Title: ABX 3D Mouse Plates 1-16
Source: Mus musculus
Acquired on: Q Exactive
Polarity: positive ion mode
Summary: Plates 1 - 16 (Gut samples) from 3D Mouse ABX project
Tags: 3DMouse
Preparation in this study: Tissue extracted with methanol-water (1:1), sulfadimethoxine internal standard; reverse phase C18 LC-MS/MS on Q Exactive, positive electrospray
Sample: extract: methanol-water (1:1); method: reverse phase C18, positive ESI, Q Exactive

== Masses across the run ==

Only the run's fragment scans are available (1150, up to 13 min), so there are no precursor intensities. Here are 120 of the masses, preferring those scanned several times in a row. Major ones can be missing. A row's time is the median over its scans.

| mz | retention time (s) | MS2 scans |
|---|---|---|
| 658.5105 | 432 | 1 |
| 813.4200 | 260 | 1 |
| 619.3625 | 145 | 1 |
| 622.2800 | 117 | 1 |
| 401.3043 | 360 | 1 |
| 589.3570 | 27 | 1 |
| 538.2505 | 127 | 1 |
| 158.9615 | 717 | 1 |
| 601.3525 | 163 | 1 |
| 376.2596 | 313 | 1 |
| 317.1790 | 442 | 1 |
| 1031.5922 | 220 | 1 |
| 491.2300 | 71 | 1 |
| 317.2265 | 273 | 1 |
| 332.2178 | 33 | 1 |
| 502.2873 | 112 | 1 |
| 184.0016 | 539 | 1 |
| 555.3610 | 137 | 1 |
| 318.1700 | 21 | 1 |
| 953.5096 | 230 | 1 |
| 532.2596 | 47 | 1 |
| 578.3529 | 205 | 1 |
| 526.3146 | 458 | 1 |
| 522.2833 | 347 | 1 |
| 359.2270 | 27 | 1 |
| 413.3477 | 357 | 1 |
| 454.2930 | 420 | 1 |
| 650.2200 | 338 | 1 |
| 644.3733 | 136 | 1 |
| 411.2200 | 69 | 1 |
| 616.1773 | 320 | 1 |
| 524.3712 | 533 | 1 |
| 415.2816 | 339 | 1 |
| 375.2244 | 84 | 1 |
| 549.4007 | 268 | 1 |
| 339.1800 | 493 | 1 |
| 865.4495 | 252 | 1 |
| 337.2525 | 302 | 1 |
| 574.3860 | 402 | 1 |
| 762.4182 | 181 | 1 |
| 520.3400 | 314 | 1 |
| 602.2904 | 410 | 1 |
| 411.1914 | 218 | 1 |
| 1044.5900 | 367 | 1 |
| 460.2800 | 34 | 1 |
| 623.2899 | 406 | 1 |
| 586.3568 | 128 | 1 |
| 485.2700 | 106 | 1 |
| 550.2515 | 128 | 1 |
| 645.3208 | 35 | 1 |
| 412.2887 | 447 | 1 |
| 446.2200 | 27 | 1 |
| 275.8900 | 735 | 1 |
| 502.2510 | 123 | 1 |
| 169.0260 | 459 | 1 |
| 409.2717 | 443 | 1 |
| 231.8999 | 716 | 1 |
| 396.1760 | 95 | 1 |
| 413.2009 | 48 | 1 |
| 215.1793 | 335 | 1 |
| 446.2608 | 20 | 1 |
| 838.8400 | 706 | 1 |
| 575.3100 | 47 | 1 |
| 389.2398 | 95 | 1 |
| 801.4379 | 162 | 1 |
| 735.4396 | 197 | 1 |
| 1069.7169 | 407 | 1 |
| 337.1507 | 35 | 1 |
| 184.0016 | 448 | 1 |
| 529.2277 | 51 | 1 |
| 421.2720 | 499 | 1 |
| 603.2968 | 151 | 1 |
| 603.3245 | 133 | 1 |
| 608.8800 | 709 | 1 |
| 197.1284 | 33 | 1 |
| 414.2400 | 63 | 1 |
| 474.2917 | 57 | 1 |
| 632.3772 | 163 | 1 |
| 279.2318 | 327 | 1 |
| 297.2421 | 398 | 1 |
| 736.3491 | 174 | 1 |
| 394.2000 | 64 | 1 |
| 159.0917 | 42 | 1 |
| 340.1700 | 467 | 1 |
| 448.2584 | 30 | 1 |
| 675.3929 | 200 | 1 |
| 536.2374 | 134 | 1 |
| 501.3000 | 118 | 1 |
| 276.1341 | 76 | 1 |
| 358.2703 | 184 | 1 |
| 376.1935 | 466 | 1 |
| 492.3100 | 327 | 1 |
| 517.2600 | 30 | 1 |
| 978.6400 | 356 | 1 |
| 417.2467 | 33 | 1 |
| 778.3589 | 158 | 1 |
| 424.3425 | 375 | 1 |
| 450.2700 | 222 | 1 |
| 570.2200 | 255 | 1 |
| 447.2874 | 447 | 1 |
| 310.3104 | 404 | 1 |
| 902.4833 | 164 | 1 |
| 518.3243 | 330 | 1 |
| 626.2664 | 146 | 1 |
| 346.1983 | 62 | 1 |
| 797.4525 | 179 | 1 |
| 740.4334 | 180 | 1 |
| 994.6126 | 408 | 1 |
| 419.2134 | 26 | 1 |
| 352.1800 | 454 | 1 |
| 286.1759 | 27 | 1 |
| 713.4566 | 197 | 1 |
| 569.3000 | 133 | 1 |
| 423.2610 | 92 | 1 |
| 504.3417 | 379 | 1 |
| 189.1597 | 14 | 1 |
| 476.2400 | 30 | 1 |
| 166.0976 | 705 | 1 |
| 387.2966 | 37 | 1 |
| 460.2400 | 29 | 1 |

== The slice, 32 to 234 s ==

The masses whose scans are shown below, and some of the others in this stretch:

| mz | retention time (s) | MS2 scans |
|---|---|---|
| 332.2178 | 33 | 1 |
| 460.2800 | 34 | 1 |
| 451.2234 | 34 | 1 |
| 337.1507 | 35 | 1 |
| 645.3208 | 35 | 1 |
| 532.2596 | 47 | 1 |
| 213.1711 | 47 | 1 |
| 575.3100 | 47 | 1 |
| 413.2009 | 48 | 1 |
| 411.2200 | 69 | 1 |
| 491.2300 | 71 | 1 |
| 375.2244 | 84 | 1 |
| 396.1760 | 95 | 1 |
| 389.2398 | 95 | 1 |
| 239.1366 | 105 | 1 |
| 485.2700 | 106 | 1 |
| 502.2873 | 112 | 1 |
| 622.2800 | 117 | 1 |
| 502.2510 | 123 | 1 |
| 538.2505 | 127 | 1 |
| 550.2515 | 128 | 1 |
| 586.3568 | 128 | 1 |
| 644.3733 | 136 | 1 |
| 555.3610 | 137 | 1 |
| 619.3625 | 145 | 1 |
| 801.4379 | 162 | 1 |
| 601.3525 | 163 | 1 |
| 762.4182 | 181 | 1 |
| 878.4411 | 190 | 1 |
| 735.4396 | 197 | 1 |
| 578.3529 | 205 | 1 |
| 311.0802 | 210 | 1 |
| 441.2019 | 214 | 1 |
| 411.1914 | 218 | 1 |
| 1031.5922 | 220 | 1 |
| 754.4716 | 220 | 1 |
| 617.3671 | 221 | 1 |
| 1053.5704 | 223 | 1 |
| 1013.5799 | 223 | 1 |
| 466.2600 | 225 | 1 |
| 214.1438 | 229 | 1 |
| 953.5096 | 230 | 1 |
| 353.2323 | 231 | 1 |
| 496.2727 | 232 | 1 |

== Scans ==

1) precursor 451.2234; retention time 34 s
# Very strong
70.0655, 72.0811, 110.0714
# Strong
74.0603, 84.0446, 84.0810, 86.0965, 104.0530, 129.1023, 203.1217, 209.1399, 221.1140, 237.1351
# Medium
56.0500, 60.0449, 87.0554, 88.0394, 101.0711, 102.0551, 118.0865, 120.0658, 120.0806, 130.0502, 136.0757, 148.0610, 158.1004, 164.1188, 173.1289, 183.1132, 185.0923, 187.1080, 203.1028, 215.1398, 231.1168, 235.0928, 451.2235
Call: Likely formula C18H34N4O7S ([M+H]+, ion C18H35N4O7S+). Likely class: Carboxylic acids and derivatives.
Annotated peaks:
- m/z 56.0500 C3H6N+
- m/z 60.0449 C2H6NO+
- m/z 70.0655 C4H8N+
- m/z 72.0811 C4H10N+
- m/z 74.0603 C3H8NO+
- m/z 84.0446 C4H6NO+
- m/z 84.0810 C5H10N+
- m/z 86.0965 C5H12N+
- m/z 87.0554 C3H7N2O+
- m/z 88.0394 C3H6NO2+
- m/z 101.0711 C4H9N2O+
- m/z 102.0551 C4H8NO2+
- m/z 104.0530 C4H10NS+
- m/z 110.0714 C5H8N3+
- m/z 118.0865 C5H12NO2+
- m/z 120.0658 C4H10NO3+
- m/z 120.0806 C8H10N+
- m/z 130.0502 C5H8NO3+
- m/z 136.0757 C8H10NO+
- m/z 148.0610 C5H10NO4+
- m/z 158.1004 C8H16NS+
- m/z 164.1188 C9H14N3+
- m/z 173.1289 C8H17N2O2+
- m/z 183.1132 C9H15N2O2+
- m/z 185.0923 C8H13N2O3+
- m/z 187.1080 C8H15N2O3+
- m/z 203.1028 C8H15N2O4+
- m/z 203.1217 C9H19N2OS+
- m/z 209.1399 C10H17N4O+
- m/z 215.1398 C10H19N2O3+
- m/z 221.1140 C8H17N2O5+
- m/z 235.0928 C8H15N2O6+
- m/z 237.1351 C11H17N4O2+
- m/z 451.2235 precursor
Ranked candidates for C18H34N4O7S [M+H]+:
- CSCCC(N)C(=O)NC(C(=O)NC(C(=O)NC(C(=O)O)C(C)O)C(C)O)C(C)C (in silico), p=0.21
- not listed, p=0.79

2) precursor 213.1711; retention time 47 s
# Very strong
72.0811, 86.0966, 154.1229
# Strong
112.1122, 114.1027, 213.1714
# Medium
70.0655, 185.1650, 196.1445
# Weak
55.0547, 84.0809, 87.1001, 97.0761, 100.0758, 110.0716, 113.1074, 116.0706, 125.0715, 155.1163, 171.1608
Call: Tentative composition C10H21N4O+.
Annotated peaks:
- m/z 55.0547 C4H7+
- m/z 70.0655 C4H8N+
- m/z 72.0811 C4H10N+
- m/z 84.0809 C5H10N+
- m/z 86.0966 C5H12N+
- m/z 97.0761 C5H9N2+
- m/z 100.0758 C5H10NO+
- m/z 110.0716 C5H8N3+
- m/z 112.1122 C7H14N+
- m/z 113.1074 C6H13N2+
- m/z 114.1027 C5H12N3+ (loss of C5H9NO)
- m/z 154.1229 C9H16NO+ (loss of CH5N3)
- m/z 171.1608 C8H19N4+ (loss of C2H2O)
- m/z 196.1445 C10H18N3O+ (loss of NH3)
- m/z 213.1714 precursor

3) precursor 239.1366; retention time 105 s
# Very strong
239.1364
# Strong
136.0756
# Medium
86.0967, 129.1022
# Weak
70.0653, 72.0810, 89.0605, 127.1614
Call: Likely formula C10H20N2O3 ([M+Na]+, ion C10H20N2NaO3+). Likely class: Carboxylic acids and derivatives. Another ion of the same compound would help confirm this.
Annotated peaks:
- m/z 70.0653 C4H8N+
- m/z 72.0810 C4H10N+
- m/z 86.0967 C5H12N+
- m/z 89.0605 C4H9O2+
- m/z 136.0756 C8H10NO+
- m/z 239.1364 precursor

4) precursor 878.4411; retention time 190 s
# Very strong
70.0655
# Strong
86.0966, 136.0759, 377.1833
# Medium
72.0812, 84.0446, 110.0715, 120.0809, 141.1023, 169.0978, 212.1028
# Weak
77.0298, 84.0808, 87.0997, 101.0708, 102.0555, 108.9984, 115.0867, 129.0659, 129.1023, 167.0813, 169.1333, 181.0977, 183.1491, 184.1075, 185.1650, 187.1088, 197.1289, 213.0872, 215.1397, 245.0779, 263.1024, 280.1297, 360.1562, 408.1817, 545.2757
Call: Low-mass fragments fit 169.0978 C8H13N2O2+, 141.1023 C7H13N2O+, 136.0759 C8H10NO+, 120.0809 C8H10N+, 115.0867 C5H11N2O+, 110.0715 C5H8N3+, 101.0708 C4H9N2O+, 86.0966 C5H12N+, 84.0446 C4H6NO+, 72.0812 C4H10N+, 70.0655 C4H8N+. Often a marker: 136.0759 (tyrosine immonium), 120.0809 (phenylalanine immonium), 86.0966 (leucine or isoleucine immonium); isomers are possible.

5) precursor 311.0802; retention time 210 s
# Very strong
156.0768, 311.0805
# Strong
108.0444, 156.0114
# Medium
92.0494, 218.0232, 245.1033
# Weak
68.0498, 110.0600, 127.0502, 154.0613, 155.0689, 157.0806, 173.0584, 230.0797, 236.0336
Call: [M+H]+, C12H14N4O4S, COc1cc(NS(=O)(=O)c2ccc(N)cc2)nc(OC)n1, Sulfadimethoxine [level 2] The isomer Sulfadoxine (COc1ncnc(NS(=O)(=O)c2ccc(N)cc2)c1OC) fits about as well.
Annotated peaks:
- m/z 92.0494 C6H6N+
- m/z 108.0444 C6H6NO+
- m/z 110.0600 C6H8NO+
- m/z 127.0502 C5H7N2O2+
- m/z 154.0613 C6H8N3O2+
- m/z 156.0114 C6H6NO2S+
- m/z 156.0768 C6H10N3O2+
- m/z 218.0232 C6H8N3O4S+ (loss of C6H7N)
- m/z 245.1033 C12H13N4O2+ (loss of H2O2S)
- m/z 311.0805 precursor

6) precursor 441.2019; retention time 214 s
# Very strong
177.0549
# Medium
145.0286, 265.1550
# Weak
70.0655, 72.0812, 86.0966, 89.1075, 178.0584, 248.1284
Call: Tentative: Diferuloyl putrescine (C24H28N2O6, [M+H]+), COc1cc(C=CC(=O)NCCCCNC(=O)C=Cc2ccc(O)c(OC)c2)ccc1O, or a close isomer. Belongs to Benzenoids / Phenols.
Annotated peaks:
- m/z 145.0286 C9H5O2+
- m/z 177.0549 C10H9O3+
- m/z 248.1284 C14H18NO3+
- m/z 265.1550 C14H21N2O3+

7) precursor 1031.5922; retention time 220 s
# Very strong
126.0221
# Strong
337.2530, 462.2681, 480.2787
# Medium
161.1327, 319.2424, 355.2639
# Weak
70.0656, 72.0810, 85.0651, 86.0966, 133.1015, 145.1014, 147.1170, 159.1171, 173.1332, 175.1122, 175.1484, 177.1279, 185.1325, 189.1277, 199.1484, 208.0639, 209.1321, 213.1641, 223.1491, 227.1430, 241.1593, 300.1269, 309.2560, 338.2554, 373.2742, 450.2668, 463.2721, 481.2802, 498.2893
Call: The ion is C52H91N2O14S2+. Likely class: Steroids and steroid derivatives.
Annotated peaks:
- m/z 86.0966 C5H12N+
- m/z 126.0221 C2H8NO3S+
- m/z 147.1170 C11H15+
- m/z 159.1171 C12H15+
- m/z 161.1327 C12H17+
- m/z 173.1332 C13H17+
- m/z 199.1484 C15H19+
- m/z 208.0639 C7H14NO4S+
- m/z 355.2639 C24H35O2+
- m/z 462.2681 C26H40NO4S+
- m/z 480.2787 C26H42NO5S+
- m/z 498.2893 C26H44NO6S+

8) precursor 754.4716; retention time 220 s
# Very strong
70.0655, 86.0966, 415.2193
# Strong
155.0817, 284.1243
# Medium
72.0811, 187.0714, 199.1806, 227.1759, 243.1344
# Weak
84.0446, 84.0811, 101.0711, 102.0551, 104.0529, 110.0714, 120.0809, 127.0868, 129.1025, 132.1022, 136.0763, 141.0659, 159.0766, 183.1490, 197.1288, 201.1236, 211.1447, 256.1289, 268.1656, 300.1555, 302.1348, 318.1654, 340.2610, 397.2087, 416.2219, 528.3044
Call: Likely formula C36H63N7O10 ([M+H]+, ion C36H64N7O10+).
Annotated peaks:
- m/z 70.0655 C4H8N+
- m/z 72.0811 C4H10N+
- m/z 84.0446 C4H6NO+
- m/z 84.0811 C5H10N+
- m/z 86.0966 C5H12N+
- m/z 101.0711 C4H9N2O+
- m/z 102.0551 C4H8NO2+
- m/z 110.0714 C5H8N3+
- m/z 120.0809 C8H10N+
- m/z 127.0868 C6H11N2O+
- m/z 132.1022 C6H14NO2+
- m/z 136.0763 C8H10NO+
- m/z 155.0817 C7H11N2O2+
- m/z 159.0766 C6H11N2O3+
- m/z 183.1490 C10H19N2O+
- m/z 187.0714 C7H11N2O4+
- m/z 197.1288 C10H17N2O2+
- m/z 199.1806 C11H23N2O+
- m/z 211.1447 C11H19N2O2+
- m/z 227.1759 C12H23N2O2+
- m/z 243.1344 C11H19N2O4+
- m/z 256.1289 C11H18N3O4+
- m/z 284.1243 C12H18N3O5+
- m/z 302.1348 C12H20N3O6+
- m/z 415.2193 C18H31N4O7+
- m/z 528.3044 C24H42N5O8+

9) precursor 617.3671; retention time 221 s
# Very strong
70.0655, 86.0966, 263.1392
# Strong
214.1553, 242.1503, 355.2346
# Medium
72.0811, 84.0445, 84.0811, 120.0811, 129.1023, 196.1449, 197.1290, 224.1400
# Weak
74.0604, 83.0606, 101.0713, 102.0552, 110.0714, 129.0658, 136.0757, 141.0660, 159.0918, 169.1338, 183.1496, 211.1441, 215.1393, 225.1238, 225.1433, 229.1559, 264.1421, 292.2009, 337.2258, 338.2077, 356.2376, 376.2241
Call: Likely formula C31H48N6O7 ([M+H]+, ion C31H49N6O7+). Likely class: Polypeptides.
Annotated peaks:
- m/z 70.0655 C4H8N+
- m/z 72.0811 C4H10N+
- m/z 74.0604 C3H8NO+
- m/z 84.0445 C4H6NO+
- m/z 84.0811 C5H10N+
- m/z 86.0966 C5H12N+
- m/z 101.0713 C4H9N2O+
- m/z 102.0552 C4H8NO2+
- m/z 110.0714 C5H8N3+
- m/z 120.0811 C8H10N+
- m/z 129.0658 C5H9N2O2+
- m/z 136.0757 C8H10NO+
- m/z 141.0660 C6H9N2O2+
- m/z 183.1496 C10H19N2O+
- m/z 196.1449 C10H18N3O+
- m/z 197.1290 C10H17N2O2+
- m/z 211.1441 C11H19N2O2+
- m/z 214.1553 C10H20N3O2+
- m/z 215.1393 C10H19N2O3+
- m/z 224.1400 C11H18N3O2+
- m/z 225.1238 C11H17N2O3+
- m/z 242.1503 C11H20N3O3+
- m/z 263.1392 C14H19N2O3+
- m/z 338.2077 C17H28N3O4+
- m/z 355.2346 C17H31N4O4+
- m/z 376.2241 C20H30N3O4+

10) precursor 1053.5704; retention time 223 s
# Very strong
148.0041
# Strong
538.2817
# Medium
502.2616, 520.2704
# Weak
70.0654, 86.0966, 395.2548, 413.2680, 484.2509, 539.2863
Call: The ion is C52H90N2NaO14S2+. Likely class: Steroids and steroid derivatives.
Annotated peaks:
- m/z 70.0654 C4H8N+
- m/z 86.0966 C5H12N+
- m/z 148.0041 C2H7NNaO3S+
Ranked candidates for C26H45NO7S [2M+Na]+:
- taurohyocholic acid, CC(CCC(=O)NCCS(=O)(=O)O)C1CCC2C3C(O)C(O)C4CC(O)CCC4(C)C3CCC12C, p=0.13
- Taurocholic acid, CC(CCC(=O)NCCS(=O)(=O)O)C1CCC2C3C(O)CC4CC(O)CCC4(C)C3CC(O)C12C, p=0.07
- not listed, p=0.80

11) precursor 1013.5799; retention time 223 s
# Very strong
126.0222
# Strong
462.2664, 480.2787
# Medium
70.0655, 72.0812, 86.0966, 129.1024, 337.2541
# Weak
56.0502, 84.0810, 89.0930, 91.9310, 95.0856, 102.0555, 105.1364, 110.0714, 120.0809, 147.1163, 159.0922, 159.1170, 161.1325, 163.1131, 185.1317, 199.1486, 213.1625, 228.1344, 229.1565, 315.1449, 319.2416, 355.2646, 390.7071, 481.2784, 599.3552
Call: The ion is C52H89N2O13S2+. Another ion of the same compound would help confirm this.
Annotated peaks:
- m/z 70.0655 C4H8N+
- m/z 72.0812 C4H10N+
- m/z 84.0810 C5H10N+
- m/z 86.0966 C5H12N+
- m/z 126.0222 C2H8NO3S+
- m/z 159.1170 C12H15+
- m/z 199.1486 C15H19+
- m/z 337.2541 C24H33O+
- m/z 355.2646 C24H35O2+
- m/z 462.2664 C26H40NO4S+
- m/z 480.2787 C26H42NO5S+

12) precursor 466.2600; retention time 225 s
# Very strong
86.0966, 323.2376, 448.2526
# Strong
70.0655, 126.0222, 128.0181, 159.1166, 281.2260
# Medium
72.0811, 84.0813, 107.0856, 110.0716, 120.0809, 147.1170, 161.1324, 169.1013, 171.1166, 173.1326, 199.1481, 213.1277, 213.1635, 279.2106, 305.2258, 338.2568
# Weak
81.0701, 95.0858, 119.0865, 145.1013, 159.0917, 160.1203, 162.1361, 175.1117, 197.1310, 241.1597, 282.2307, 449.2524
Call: Level 4: C25H40NO5S+.
Annotated peaks:
- m/z 70.0655 C4H8N+
- m/z 72.0811 C4H10N+
- m/z 81.0701 C6H9+
- m/z 84.0813 C5H10N+
- m/z 86.0966 C5H12N+
- m/z 95.0858 C7H11+
- m/z 107.0856 C8H11+
- m/z 119.0865 C9H11+
- m/z 120.0809 C8H10N+
- m/z 126.0222 C2H8NO3S+
- m/z 145.1013 C11H13+
- m/z 147.1170 C11H15+
- m/z 159.1166 C12H15+
- m/z 161.1324 C12H17+
- m/z 169.1013 C13H13+
- m/z 171.1166 C13H15+
- m/z 173.1326 C13H17+
- m/z 175.1117 C12H15O+
- m/z 199.1481 C15H19+
- m/z 213.1277 C15H17O+
- m/z 213.1635 C16H21+
- m/z 241.1597 C17H21O+
- m/z 279.2106 C21H27+
- m/z 281.2260 C21H29+
- m/z 305.2258 C23H29+
- m/z 323.2376 C23H31O+
- m/z 448.2526 C25H38NO4S+ (loss of H2O)

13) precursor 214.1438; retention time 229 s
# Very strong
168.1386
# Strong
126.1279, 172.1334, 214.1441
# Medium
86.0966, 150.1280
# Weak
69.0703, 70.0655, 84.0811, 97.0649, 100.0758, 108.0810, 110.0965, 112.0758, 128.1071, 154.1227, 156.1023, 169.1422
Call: Likely formula C11H19NO3 ([M+H]+, ion C11H20NO3+). Likely class: Carboxylic acids and derivatives.
Annotated peaks:
- m/z 70.0655 C4H8N+
- m/z 86.0966 C5H12N+
- m/z 112.0758 C6H10NO+
- m/z 126.1279 C8H16N+ (loss of C3H4O3)
- m/z 150.1280 C10H16N+ (loss of CH2O2 + H2O)
- m/z 168.1386 C10H18NO+ (loss of CH2O2)
- m/z 172.1334 C9H18NO2+ (loss of C2H2O)
- m/z 214.1441 precursor
Ranked candidates for C11H19NO3 [M+H]+:
- 4-methyl-2-[[(Z)-4-oxopent-2-en-2-yl]amino]pentanoic acid, CC(=O)C=C(C)NC(CC(C)C)C(=O)O, p=0.30
- CCC(C)C(NC(C)=CC(C)=O)C(=O)O (in silico), p=0.03
- not listed, p=0.67

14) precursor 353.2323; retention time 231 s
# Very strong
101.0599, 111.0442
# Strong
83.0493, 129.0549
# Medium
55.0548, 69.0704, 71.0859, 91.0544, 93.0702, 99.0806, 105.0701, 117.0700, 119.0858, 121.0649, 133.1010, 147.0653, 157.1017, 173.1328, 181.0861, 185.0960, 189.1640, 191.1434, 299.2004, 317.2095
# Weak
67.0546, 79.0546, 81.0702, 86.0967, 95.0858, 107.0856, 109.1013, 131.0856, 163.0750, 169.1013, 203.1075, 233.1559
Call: The ion is C20H33O5+.
Annotated peaks:
- m/z 55.0548 C4H7+
- m/z 67.0546 C5H7+
- m/z 69.0704 C5H9+
- m/z 71.0859 C5H11+
- m/z 79.0546 C6H7+
- m/z 81.0702 C6H9+
- m/z 83.0493 C5H7O+
- m/z 91.0544 C7H7+
- m/z 93.0702 C7H9+
- m/z 95.0858 C7H11+
- m/z 99.0806 C6H11O+
- m/z 101.0599 C5H9O2+
- m/z 105.0701 C8H9+
- m/z 107.0856 C8H11+
- m/z 109.1013 C8H13+
- m/z 111.0442 C6H7O2+
- m/z 117.0700 C9H9+
- m/z 119.0858 C9H11+
- m/z 121.0649 C8H9O+
- m/z 129.0549 C6H9O3+
- m/z 131.0856 C10H11+
- m/z 133.1010 C10H13+
- m/z 147.0653 C6H11O4+
- m/z 157.1017 C12H13+
- m/z 163.0750 C10H11O2+
- m/z 169.1013 C13H13+
- m/z 173.1328 C13H17+
- m/z 181.0861 C10H13O3+
- m/z 185.0960 C13H13O+
- m/z 189.1640 C14H21+
- m/z 191.1434 C13H19O+
- m/z 299.2004 C20H27O2+ (loss of 3 H2O)

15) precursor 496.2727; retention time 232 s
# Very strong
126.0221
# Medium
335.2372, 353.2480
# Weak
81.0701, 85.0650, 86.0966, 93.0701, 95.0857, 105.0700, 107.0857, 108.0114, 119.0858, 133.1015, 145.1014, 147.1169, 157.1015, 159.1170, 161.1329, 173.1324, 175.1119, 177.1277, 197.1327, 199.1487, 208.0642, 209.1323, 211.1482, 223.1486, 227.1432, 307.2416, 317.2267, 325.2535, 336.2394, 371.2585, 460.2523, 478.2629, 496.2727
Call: Likely formula C26H41NO6S ([M+H]+, ion C26H42NO6S+). Likely class: Steroids and steroid derivatives.
Annotated peaks:
- m/z 126.0221 C2H8NO3S+
- m/z 159.1170 C12H15+
- m/z 208.0642 C7H14NO4S+
- m/z 317.2267 C24H29+
- m/z 335.2372 C24H31O+
- m/z 353.2480 C24H33O2+
- m/z 371.2585 C24H35O3+
- m/z 460.2523 C26H38NO4S+ (loss of 2 H2O)
- m/z 478.2629 C26H40NO5S+ (loss of H2O)
- m/z 496.2727 precursor

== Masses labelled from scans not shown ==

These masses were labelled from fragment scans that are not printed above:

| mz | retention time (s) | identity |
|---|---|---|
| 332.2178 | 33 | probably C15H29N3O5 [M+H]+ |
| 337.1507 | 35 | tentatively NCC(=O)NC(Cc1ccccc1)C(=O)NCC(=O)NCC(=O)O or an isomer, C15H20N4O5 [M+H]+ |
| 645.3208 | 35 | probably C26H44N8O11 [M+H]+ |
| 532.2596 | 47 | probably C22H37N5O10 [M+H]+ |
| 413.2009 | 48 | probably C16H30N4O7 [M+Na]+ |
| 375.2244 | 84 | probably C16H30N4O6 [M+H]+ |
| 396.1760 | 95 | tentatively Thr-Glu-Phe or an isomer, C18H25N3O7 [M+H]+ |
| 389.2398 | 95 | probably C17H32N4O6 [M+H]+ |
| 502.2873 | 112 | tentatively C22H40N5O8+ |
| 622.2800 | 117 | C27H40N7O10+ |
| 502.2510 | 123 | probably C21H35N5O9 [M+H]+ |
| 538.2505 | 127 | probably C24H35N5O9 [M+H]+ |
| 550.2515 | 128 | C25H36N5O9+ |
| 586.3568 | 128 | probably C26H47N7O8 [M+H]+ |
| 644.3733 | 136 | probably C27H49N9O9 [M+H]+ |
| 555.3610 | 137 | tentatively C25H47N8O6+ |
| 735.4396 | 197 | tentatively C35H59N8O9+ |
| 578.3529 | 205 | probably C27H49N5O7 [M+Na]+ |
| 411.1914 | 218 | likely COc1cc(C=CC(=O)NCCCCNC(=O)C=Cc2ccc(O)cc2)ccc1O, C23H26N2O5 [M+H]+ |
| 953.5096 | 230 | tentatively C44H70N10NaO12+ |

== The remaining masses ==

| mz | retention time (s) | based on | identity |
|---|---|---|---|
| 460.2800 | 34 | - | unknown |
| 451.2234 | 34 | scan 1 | probably C18H34N4O7S [M+H]+ |
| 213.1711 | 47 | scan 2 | tentatively C10H21N4O+ |
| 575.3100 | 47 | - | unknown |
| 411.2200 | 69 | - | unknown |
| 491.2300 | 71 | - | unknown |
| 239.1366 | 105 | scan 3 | probably C10H20N2O3 [M+Na]+ |
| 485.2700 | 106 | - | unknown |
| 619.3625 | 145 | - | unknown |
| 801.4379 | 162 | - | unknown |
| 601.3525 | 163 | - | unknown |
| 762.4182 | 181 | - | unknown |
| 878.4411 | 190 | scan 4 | unknown |
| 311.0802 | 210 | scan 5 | putatively Sulfadimethoxine or an isomer, C12H14N4O4S [M+H]+, often an added standard |
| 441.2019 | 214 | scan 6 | tentatively Diferuloyl putrescine or an isomer, C24H28N2O6 [M+H]+ |
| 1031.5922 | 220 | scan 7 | C52H91N2O14S2+ |
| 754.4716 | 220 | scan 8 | probably C36H63N7O10 [M+H]+ |
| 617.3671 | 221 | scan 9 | probably C31H48N6O7 [M+H]+ |
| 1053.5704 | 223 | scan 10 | C52H90N2NaO14S2+ |
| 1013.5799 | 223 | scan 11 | probably C52H89N2O13S2+ |
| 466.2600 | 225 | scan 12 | C25H40NO5S+ |
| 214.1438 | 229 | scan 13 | probably C11H19NO3 [M+H]+ |
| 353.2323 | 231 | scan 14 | C20H33O5+ |
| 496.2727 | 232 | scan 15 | probably C26H41NO6S [M+H]+ |